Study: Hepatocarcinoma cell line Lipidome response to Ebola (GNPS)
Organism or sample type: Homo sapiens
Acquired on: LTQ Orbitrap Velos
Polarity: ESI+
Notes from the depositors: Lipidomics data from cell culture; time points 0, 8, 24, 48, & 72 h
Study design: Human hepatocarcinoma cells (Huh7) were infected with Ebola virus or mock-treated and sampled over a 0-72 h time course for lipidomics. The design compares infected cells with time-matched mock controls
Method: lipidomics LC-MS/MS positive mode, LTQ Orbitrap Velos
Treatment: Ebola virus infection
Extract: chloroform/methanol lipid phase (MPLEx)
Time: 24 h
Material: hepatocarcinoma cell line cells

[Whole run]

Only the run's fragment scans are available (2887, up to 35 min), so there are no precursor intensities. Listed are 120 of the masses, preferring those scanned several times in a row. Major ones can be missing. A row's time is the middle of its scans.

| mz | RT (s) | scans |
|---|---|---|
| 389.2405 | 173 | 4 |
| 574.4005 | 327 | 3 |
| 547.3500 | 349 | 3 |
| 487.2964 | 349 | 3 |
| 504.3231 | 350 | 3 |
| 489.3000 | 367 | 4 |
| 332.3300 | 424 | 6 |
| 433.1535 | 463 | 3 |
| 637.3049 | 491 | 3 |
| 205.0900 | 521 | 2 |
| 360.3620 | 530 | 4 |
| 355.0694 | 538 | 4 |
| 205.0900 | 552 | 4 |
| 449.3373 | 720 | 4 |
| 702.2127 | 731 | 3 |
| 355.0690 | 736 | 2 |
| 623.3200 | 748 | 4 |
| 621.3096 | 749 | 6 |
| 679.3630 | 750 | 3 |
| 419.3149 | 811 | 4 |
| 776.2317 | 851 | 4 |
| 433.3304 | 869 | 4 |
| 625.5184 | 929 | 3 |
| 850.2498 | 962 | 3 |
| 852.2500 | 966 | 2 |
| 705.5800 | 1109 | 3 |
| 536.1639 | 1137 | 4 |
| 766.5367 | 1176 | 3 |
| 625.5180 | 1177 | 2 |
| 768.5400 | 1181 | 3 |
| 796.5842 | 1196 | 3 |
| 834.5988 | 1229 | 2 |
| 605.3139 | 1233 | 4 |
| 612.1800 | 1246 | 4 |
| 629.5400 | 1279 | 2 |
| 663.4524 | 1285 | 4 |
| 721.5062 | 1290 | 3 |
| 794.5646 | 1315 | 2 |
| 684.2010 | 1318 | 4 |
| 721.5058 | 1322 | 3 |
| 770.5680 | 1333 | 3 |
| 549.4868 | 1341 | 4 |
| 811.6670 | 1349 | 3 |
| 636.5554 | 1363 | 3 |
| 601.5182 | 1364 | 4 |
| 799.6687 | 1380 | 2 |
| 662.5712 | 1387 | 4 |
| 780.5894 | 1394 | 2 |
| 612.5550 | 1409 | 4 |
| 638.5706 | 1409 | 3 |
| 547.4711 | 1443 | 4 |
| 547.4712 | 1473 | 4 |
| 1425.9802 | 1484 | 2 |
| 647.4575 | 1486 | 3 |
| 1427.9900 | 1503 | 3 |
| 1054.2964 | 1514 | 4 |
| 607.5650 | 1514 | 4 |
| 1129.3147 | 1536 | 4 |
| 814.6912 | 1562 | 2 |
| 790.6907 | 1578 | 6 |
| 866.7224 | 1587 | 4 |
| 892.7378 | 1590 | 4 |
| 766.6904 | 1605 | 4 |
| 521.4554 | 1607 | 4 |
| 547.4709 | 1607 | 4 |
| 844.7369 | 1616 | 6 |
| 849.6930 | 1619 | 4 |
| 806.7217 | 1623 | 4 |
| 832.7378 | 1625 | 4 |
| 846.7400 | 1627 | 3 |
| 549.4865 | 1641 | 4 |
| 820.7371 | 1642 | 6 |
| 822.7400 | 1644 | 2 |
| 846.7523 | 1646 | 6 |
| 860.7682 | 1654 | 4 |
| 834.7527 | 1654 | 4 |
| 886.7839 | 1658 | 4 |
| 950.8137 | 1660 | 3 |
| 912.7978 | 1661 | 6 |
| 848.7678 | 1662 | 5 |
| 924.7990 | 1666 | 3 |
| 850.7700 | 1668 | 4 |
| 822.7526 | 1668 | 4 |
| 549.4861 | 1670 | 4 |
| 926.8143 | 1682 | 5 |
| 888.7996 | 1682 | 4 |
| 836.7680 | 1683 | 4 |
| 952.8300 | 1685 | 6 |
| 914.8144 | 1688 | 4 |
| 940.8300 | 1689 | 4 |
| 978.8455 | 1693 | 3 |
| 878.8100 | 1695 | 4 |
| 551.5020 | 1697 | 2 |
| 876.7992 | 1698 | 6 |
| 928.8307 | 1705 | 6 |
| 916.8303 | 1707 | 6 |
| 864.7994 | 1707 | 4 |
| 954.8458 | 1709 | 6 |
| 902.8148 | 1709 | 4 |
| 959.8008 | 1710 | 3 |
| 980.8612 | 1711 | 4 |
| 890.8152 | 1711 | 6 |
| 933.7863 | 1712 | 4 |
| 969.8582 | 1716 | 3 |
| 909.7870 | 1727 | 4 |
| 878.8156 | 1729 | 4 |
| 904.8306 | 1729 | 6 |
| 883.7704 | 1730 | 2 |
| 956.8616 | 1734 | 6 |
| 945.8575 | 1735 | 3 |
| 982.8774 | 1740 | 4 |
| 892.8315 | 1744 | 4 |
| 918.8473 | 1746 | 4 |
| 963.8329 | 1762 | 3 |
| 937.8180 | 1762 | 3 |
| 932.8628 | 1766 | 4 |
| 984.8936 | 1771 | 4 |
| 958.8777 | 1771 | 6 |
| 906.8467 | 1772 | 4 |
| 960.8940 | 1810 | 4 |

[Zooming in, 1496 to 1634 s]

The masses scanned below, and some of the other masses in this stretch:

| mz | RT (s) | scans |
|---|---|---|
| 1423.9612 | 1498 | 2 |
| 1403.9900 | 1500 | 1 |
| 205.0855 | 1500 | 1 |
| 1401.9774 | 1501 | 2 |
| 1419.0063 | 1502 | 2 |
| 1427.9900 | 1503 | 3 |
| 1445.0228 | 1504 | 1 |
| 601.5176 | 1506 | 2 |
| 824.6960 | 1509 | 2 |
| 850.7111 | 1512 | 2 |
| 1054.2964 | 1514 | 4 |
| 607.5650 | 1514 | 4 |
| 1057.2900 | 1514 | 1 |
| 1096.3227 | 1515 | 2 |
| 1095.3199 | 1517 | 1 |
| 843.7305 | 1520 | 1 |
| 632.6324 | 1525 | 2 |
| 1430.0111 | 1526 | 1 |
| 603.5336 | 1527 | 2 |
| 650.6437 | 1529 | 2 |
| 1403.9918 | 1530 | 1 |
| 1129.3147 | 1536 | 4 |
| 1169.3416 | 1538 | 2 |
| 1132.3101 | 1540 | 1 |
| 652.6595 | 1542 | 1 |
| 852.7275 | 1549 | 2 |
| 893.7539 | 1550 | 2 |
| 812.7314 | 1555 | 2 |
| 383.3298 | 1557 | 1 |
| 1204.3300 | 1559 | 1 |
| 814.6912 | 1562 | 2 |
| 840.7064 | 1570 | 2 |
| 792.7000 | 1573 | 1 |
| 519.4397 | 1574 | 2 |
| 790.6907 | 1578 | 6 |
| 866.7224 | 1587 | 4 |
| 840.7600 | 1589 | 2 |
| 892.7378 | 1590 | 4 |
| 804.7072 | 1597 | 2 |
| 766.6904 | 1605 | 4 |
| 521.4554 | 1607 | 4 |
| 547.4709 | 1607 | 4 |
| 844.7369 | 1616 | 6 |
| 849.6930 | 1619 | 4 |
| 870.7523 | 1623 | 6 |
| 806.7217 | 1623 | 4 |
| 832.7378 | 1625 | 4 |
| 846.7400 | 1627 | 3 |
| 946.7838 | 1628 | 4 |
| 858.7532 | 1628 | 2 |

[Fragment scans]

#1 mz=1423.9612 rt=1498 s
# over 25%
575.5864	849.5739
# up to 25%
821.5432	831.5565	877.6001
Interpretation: Tentative composition C77H142NaO17P2+. A better scan would help confirm this. Some main peaks are unassigned, so the spectrum may be mixed.

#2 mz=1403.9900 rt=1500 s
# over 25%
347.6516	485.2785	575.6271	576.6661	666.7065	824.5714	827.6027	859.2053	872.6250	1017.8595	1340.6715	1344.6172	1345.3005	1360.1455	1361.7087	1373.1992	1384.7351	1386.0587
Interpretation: Tentative composition C77H145O17P2+. Another ion of the same compound would help confirm this.

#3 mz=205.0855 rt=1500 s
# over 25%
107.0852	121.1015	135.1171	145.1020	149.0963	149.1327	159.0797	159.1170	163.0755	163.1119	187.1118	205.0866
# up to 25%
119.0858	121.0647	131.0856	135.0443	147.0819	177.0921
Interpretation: Tentative composition C12H13O3+. The call may need more than this one scan.

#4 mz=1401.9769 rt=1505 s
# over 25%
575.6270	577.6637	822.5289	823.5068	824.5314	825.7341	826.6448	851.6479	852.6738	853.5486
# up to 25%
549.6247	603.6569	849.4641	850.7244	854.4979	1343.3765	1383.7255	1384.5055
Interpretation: Tentative composition C77H143O17P2+. Another ion of the same compound would help confirm this. Some main peaks are unassigned, so the spectrum may be mixed.

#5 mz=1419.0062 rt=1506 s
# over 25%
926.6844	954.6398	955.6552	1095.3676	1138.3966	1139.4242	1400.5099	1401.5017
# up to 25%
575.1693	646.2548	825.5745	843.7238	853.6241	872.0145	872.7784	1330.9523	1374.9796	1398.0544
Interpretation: Tentative composition C77H146NO17P2+. Another ion of the same compound would help confirm this.

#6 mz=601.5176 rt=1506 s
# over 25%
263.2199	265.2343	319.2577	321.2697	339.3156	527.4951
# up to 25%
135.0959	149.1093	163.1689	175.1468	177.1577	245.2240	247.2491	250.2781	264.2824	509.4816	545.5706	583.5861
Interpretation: Tentative composition C39H69O4+. A better scan would help confirm this. Some main peaks are unassigned, so the spectrum may be mixed.

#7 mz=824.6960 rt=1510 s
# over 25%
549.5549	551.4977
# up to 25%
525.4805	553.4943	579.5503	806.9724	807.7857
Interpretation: Tentative composition C49H94NO8+. A better scan would help confirm this.

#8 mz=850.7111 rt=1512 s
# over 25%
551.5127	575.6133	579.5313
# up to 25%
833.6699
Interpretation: Tentative composition C51H96NO8+.
Peak assignments:
  575.6133 C40H79O+

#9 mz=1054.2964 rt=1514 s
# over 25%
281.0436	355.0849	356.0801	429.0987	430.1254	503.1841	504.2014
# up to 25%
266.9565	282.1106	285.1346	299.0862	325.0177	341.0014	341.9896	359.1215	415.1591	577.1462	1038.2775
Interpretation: Likely siloxane background ion. A better scan would help confirm this. Confidence 0.93.

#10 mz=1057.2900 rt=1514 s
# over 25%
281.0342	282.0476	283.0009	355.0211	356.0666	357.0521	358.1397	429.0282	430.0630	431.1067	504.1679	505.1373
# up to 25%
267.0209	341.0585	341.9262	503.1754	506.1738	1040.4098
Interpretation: Likely siloxane background ion. A better scan would help confirm this. Confidence 0.93.

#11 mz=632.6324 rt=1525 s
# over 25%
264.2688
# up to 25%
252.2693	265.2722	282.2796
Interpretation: Lipid: Cer 18:1;O2/24:0 (C42H83NO3, [M+H-H2O]+).
Peak assignments:
  252.2693 C17H34N+
  264.2688 C18H34N+
  282.2796 C18H36NO+

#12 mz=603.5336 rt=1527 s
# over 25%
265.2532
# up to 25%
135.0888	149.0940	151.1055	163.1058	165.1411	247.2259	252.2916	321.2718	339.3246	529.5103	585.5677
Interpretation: Ion formula C39H71O4+; adduct and structure open. Confidence 0.90.
Peak assignments:
  247.2259 C14H31O3+
  265.2532 C18H33O+
  339.3246 C22H43O2+

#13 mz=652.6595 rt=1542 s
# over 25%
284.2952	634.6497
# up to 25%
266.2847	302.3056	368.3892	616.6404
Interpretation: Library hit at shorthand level: Cer 42:0;O2 | C42H85NO3 | [M+H]+. (ceramide).
Peak assignments:
  266.2847 C18H36N+
  284.2952 C18H38NO+
  302.3056 C18H40NO2+
  368.3892 C24H50NO+
  616.6404 C42H82NO+ (loss of 2 H2O)
  634.6497 C42H84NO2+ (loss of H2O)

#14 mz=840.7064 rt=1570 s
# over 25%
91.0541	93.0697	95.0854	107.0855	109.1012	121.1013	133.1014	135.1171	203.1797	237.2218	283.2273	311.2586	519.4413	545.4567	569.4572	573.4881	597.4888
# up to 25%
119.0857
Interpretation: triacylglycerol; TG 50:6; C53H90O6; [M+NH4]+.
Peak assignments:
  91.0541 C7H7+
  93.0697 C7H9+
  95.0854 C7H11+
  107.0855 C8H11+
  109.1012 C8H13+
  119.0857 C9H11+
  121.1013 C9H13+
  133.1014 C10H13+
  135.1171 C10H15+
  203.1797 C15H23+
  237.2218 C16H29O+
  283.2273 C17H31O3+
  311.2586 C19H35O3+
  519.4413 C33H59O4+
  545.4567 C35H61O4+
  569.4572 C37H61O4+
  573.4881 C37H65O4+
  597.4888 C39H65O4+

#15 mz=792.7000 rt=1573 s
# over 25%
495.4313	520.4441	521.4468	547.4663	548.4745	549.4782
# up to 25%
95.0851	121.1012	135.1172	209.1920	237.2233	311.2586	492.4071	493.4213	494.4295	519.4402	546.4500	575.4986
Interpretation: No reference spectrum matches. No formula scored well. Small ions: 135.1172 C10H15+, 121.1012 C9H13+, 95.0851 C7H11+.

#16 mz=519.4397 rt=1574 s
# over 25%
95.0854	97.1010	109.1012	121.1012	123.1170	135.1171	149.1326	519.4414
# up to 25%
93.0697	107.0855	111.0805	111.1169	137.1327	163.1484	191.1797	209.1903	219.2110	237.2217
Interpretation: Ion formula C33H59O4+; adduct and structure open. Confidence 0.96. Class: Glycerolipids.
Peak assignments:
  93.0697 C7H9+
  95.0854 C7H11+
  97.1010 C7H13+
  107.0855 C8H11+
  109.1012 C8H13+
  111.0805 C7H11O+
  111.1169 C8H15+
  121.1012 C9H13+
  123.1170 C9H15+
  135.1171 C10H15+
  137.1327 C10H17+
  149.1326 C11H17+
  163.1484 C12H19+
  191.1797 C14H23+
  209.1903 C14H25O+
  219.2110 C16H27+
  237.2217 C16H29O+
  519.4414 precursor

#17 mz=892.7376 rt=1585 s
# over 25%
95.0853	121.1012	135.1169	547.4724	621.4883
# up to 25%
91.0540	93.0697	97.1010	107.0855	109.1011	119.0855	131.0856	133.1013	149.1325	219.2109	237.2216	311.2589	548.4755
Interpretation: Lipid: TG 54:8 (C57H94O6, [M+NH4]+).
Peak assignments:
  91.0540 C7H7+
  93.0697 C7H9+
  95.0853 C7H11+
  97.1010 C7H13+
  107.0855 C8H11+
  109.1011 C8H13+
  119.0855 C9H11+
  121.1012 C9H13+
  131.0856 C10H11+
  133.1013 C10H13+
  135.1169 C10H15+
  149.1325 C11H17+
  219.2109 C16H27+
  237.2216 C16H29O+
  311.2589 C19H35O3+
  547.4724 C35H63O4+
  621.4883 C41H65O4+

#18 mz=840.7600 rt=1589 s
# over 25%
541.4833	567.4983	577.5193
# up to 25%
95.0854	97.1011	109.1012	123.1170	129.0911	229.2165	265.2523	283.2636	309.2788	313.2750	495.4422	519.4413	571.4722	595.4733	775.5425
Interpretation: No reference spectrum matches. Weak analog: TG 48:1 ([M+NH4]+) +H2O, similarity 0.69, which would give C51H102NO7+. No formula scored well. Small ions: 129.0911 C7H13O2+, 123.1170 C9H15+, 109.1012 C8H13+, 97.1011 C7H13+, 95.0854 C7H11+.

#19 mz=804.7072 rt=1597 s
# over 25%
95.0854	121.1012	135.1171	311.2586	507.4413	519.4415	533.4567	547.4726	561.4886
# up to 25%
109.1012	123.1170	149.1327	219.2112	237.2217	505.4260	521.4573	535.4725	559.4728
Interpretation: [M+NH4]+ of TG 47:3, C50H90O6 (rule-based lipid annotation).
Peak assignments:
  95.0854 C7H11+
  109.1012 C8H13+
  121.1012 C9H13+
  123.1170 C9H15+
  135.1171 C10H15+
  149.1327 C11H17+
  219.2112 C16H27+
  237.2217 C16H29O+
  311.2586 C19H35O3+
  505.4260 C32H57O4+
  507.4413 C32H59O4+
  519.4415 C33H59O4+
  521.4573 C33H61O4+
  533.4567 C34H61O4+
  535.4725 C34H63O4+
  547.4726 C35H63O4+
  559.4728 C36H63O4+
  561.4886 C36H65O4+

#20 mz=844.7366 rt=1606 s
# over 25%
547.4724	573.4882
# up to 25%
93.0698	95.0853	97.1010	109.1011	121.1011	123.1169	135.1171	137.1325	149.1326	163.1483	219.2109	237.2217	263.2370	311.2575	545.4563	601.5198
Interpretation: Level 3: TG 50:4 | C53H94O6 | [M+NH4]+.
Peak assignments:
  93.0698 C7H9+
  95.0853 C7H11+
  97.1010 C7H13+
  109.1011 C8H13+
  121.1011 C9H13+
  123.1169 C9H15+
  135.1171 C10H15+
  137.1325 C10H17+
  149.1326 C11H17+
  163.1483 C12H19+
  219.2109 C16H27+
  237.2217 C16H29O+
  263.2370 C18H31O+
  311.2575 C19H35O3+
  545.4563 C35H61O4+
  547.4724 C35H63O4+
  573.4882 C37H65O4+
  601.5198 C39H69O4+

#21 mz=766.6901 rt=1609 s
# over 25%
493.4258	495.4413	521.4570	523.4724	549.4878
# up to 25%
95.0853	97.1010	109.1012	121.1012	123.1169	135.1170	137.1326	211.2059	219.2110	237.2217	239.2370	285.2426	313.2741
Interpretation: Level 3: TG 44:1 | C47H88O6 | [M+NH4]+.
Peak assignments:
  95.0853 C7H11+
  97.1010 C7H13+
  109.1012 C8H13+
  121.1012 C9H13+
  123.1169 C9H15+
  135.1170 C10H15+
  137.1326 C10H17+
  211.2059 C14H27O+
  219.2110 C16H27+
  237.2217 C16H29O+
  239.2370 C16H31O+
  285.2426 C17H33O3+
  313.2741 C19H37O3+
  493.4258 C31H57O4+
  495.4413 C31H59O4+
  521.4570 C33H61O4+
  523.4724 C33H63O4+
  549.4878 C35H65O4+

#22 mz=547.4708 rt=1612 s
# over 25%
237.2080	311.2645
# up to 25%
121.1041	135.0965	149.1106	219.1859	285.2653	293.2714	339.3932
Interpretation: Tentative composition C35H63O4+. Some main peaks are unassigned, so the spectrum may be mixed.

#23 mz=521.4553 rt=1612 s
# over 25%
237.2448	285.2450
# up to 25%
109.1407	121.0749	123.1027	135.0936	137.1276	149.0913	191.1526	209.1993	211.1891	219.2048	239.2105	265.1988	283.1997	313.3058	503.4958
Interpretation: Ion formula C33H61O4+; adduct and structure open. A better scan would help confirm this.

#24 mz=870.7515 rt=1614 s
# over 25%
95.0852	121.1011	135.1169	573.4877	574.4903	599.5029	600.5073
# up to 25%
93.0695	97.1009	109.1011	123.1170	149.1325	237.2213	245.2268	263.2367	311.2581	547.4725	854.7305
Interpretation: triacylglycerol; TG 52:5; C55H96O6; [M+NH4]+.
Peak assignments:
  93.0695 C7H9+
  95.0852 C7H11+
  97.1009 C7H13+
  109.1011 C8H13+
  121.1011 C9H13+
  123.1170 C9H15+
  135.1169 C10H15+
  149.1325 C11H17+
  237.2213 C16H29O+
  245.2268 C18H29+
  263.2367 C18H31O+
  311.2581 C19H35O3+
  547.4725 C35H63O4+
  573.4877 C37H65O4+
  599.5029 C39H67O4+

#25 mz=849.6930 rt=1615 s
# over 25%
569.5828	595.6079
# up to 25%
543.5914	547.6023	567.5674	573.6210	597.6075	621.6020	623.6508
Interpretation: Appears at about the same time as scan 20, and together they fit one molecule, C53H94O6, as [M+NH4]+ there and [M+Na]+ here. So this ion is probably C53H94NaO6+.

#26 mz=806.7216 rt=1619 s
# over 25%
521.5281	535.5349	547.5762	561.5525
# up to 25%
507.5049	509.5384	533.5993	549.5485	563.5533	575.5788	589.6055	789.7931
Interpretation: Tentative composition C50H96NO6+.

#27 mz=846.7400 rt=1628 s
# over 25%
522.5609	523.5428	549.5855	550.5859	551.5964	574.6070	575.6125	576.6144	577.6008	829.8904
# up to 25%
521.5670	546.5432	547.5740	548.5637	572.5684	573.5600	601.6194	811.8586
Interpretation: Tentative composition C53H98NO6+. What was isolated is the M+2 isotope of that ion.

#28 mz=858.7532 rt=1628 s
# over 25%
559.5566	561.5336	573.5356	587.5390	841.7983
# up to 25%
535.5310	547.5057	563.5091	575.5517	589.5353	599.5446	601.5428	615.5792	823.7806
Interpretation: Tentative composition C54H100NO6+. A better scan would help confirm this.

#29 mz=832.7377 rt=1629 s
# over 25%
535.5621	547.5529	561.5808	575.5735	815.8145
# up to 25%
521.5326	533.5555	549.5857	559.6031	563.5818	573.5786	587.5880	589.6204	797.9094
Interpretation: Tentative composition C52H98NO6+.

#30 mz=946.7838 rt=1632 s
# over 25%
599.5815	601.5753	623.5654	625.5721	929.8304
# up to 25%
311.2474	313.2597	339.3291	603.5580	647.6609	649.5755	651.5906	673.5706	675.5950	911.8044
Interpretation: Tentative composition C61H104NO6+. Confidence 0.87. Class: Glycerolipids.
Peak assignments:
  601.5753 C37H77O5+
  623.5654 C42H73NO2+•
  625.5721 C46H73+
  649.5755 C41H77O5+
  651.5906 C41H79O5+

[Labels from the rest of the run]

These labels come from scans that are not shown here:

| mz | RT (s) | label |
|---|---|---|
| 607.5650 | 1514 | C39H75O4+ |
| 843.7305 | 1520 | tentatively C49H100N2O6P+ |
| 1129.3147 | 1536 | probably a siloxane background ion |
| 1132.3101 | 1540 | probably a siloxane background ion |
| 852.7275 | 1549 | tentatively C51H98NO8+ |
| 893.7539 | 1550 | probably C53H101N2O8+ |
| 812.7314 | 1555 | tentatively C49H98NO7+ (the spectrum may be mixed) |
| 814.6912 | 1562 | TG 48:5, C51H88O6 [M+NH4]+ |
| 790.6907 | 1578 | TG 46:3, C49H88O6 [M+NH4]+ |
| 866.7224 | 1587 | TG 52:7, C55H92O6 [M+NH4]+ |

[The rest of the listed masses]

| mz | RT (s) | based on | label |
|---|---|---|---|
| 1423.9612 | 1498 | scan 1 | tentatively C77H142NaO17P2+ (the spectrum may be mixed) |
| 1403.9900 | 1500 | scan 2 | tentatively C77H145O17P2+ |
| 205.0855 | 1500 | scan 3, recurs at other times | tentatively C12H13O3+ (perhaps background, or a peak's tail) |
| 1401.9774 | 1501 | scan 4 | tentatively C77H143O17P2+ (the spectrum may be mixed) |
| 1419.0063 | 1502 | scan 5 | tentatively C77H146NO17P2+ |
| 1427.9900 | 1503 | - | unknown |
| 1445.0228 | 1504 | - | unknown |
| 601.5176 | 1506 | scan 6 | tentatively C39H69O4+ (the spectrum may be mixed) |
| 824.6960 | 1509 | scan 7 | tentatively C49H94NO8+ |
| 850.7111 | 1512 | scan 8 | tentatively C51H96NO8+ |
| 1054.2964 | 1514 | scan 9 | probably a siloxane background ion |
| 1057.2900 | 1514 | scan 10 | probably a siloxane background ion |
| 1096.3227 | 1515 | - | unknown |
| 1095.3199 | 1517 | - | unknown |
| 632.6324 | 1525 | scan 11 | Cer 18:1;O2/24:0, C42H83NO3 [M+H-H2O]+ |
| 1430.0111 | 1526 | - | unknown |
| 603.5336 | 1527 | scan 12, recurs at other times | C39H71O4+ (perhaps background, or a peak's tail) |
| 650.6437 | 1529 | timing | probably [M+H]+ of the molecule that gives 632.6324 (Cer 18:1;O2/24:0) |
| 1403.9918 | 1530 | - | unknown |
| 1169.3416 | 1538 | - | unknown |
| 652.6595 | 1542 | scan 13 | putatively Cer 42:0;O2, C42H85NO3 [M+H]+ |
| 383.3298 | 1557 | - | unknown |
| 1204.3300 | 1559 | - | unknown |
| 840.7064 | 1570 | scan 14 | TG 50:6, C53H90O6 [M+NH4]+ |
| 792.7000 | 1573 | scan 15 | unknown |
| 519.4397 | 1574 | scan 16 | C33H59O4+ |
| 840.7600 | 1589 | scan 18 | unknown |
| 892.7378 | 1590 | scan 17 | TG 54:8, C57H94O6 [M+NH4]+ |
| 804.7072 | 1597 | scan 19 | TG 47:3, C50H90O6 [M+NH4]+ |
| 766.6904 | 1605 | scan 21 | TG 44:1, C47H88O6 [M+NH4]+ |
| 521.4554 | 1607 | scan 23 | probably C33H61O4+ |
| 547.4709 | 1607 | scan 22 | tentatively C35H63O4+ (the spectrum may be mixed) |
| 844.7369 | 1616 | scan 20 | TG 50:4, C53H94O6 [M+NH4]+ |
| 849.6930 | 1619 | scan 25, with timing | probably [M+Na]+ of the molecule that gives 844.7369 (TG 50:4) |
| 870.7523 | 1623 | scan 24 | TG 52:5, C55H96O6 [M+NH4]+ |
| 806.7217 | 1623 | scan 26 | tentatively C50H96NO6+ |
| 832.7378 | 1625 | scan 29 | tentatively C52H98NO6+ |
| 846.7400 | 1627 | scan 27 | perhaps an isotope peak of C53H98NO6+ |
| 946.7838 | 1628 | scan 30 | tentatively C61H104NO6+ |
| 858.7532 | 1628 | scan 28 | tentatively C54H100NO6+ |

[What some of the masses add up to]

- At 1525 s, 2 masses probably come from one molecule, Cer 18:1;O2/24:0 (C42H83NO3): 632.6324 [M+H-H2O]+ and 650.6437 [M+H]+.
- At 1616 s, 2 masses probably come from one molecule, TG 50:4 (C53H94O6): 844.7369 [M+NH4]+ and 849.6930 [M+Na]+.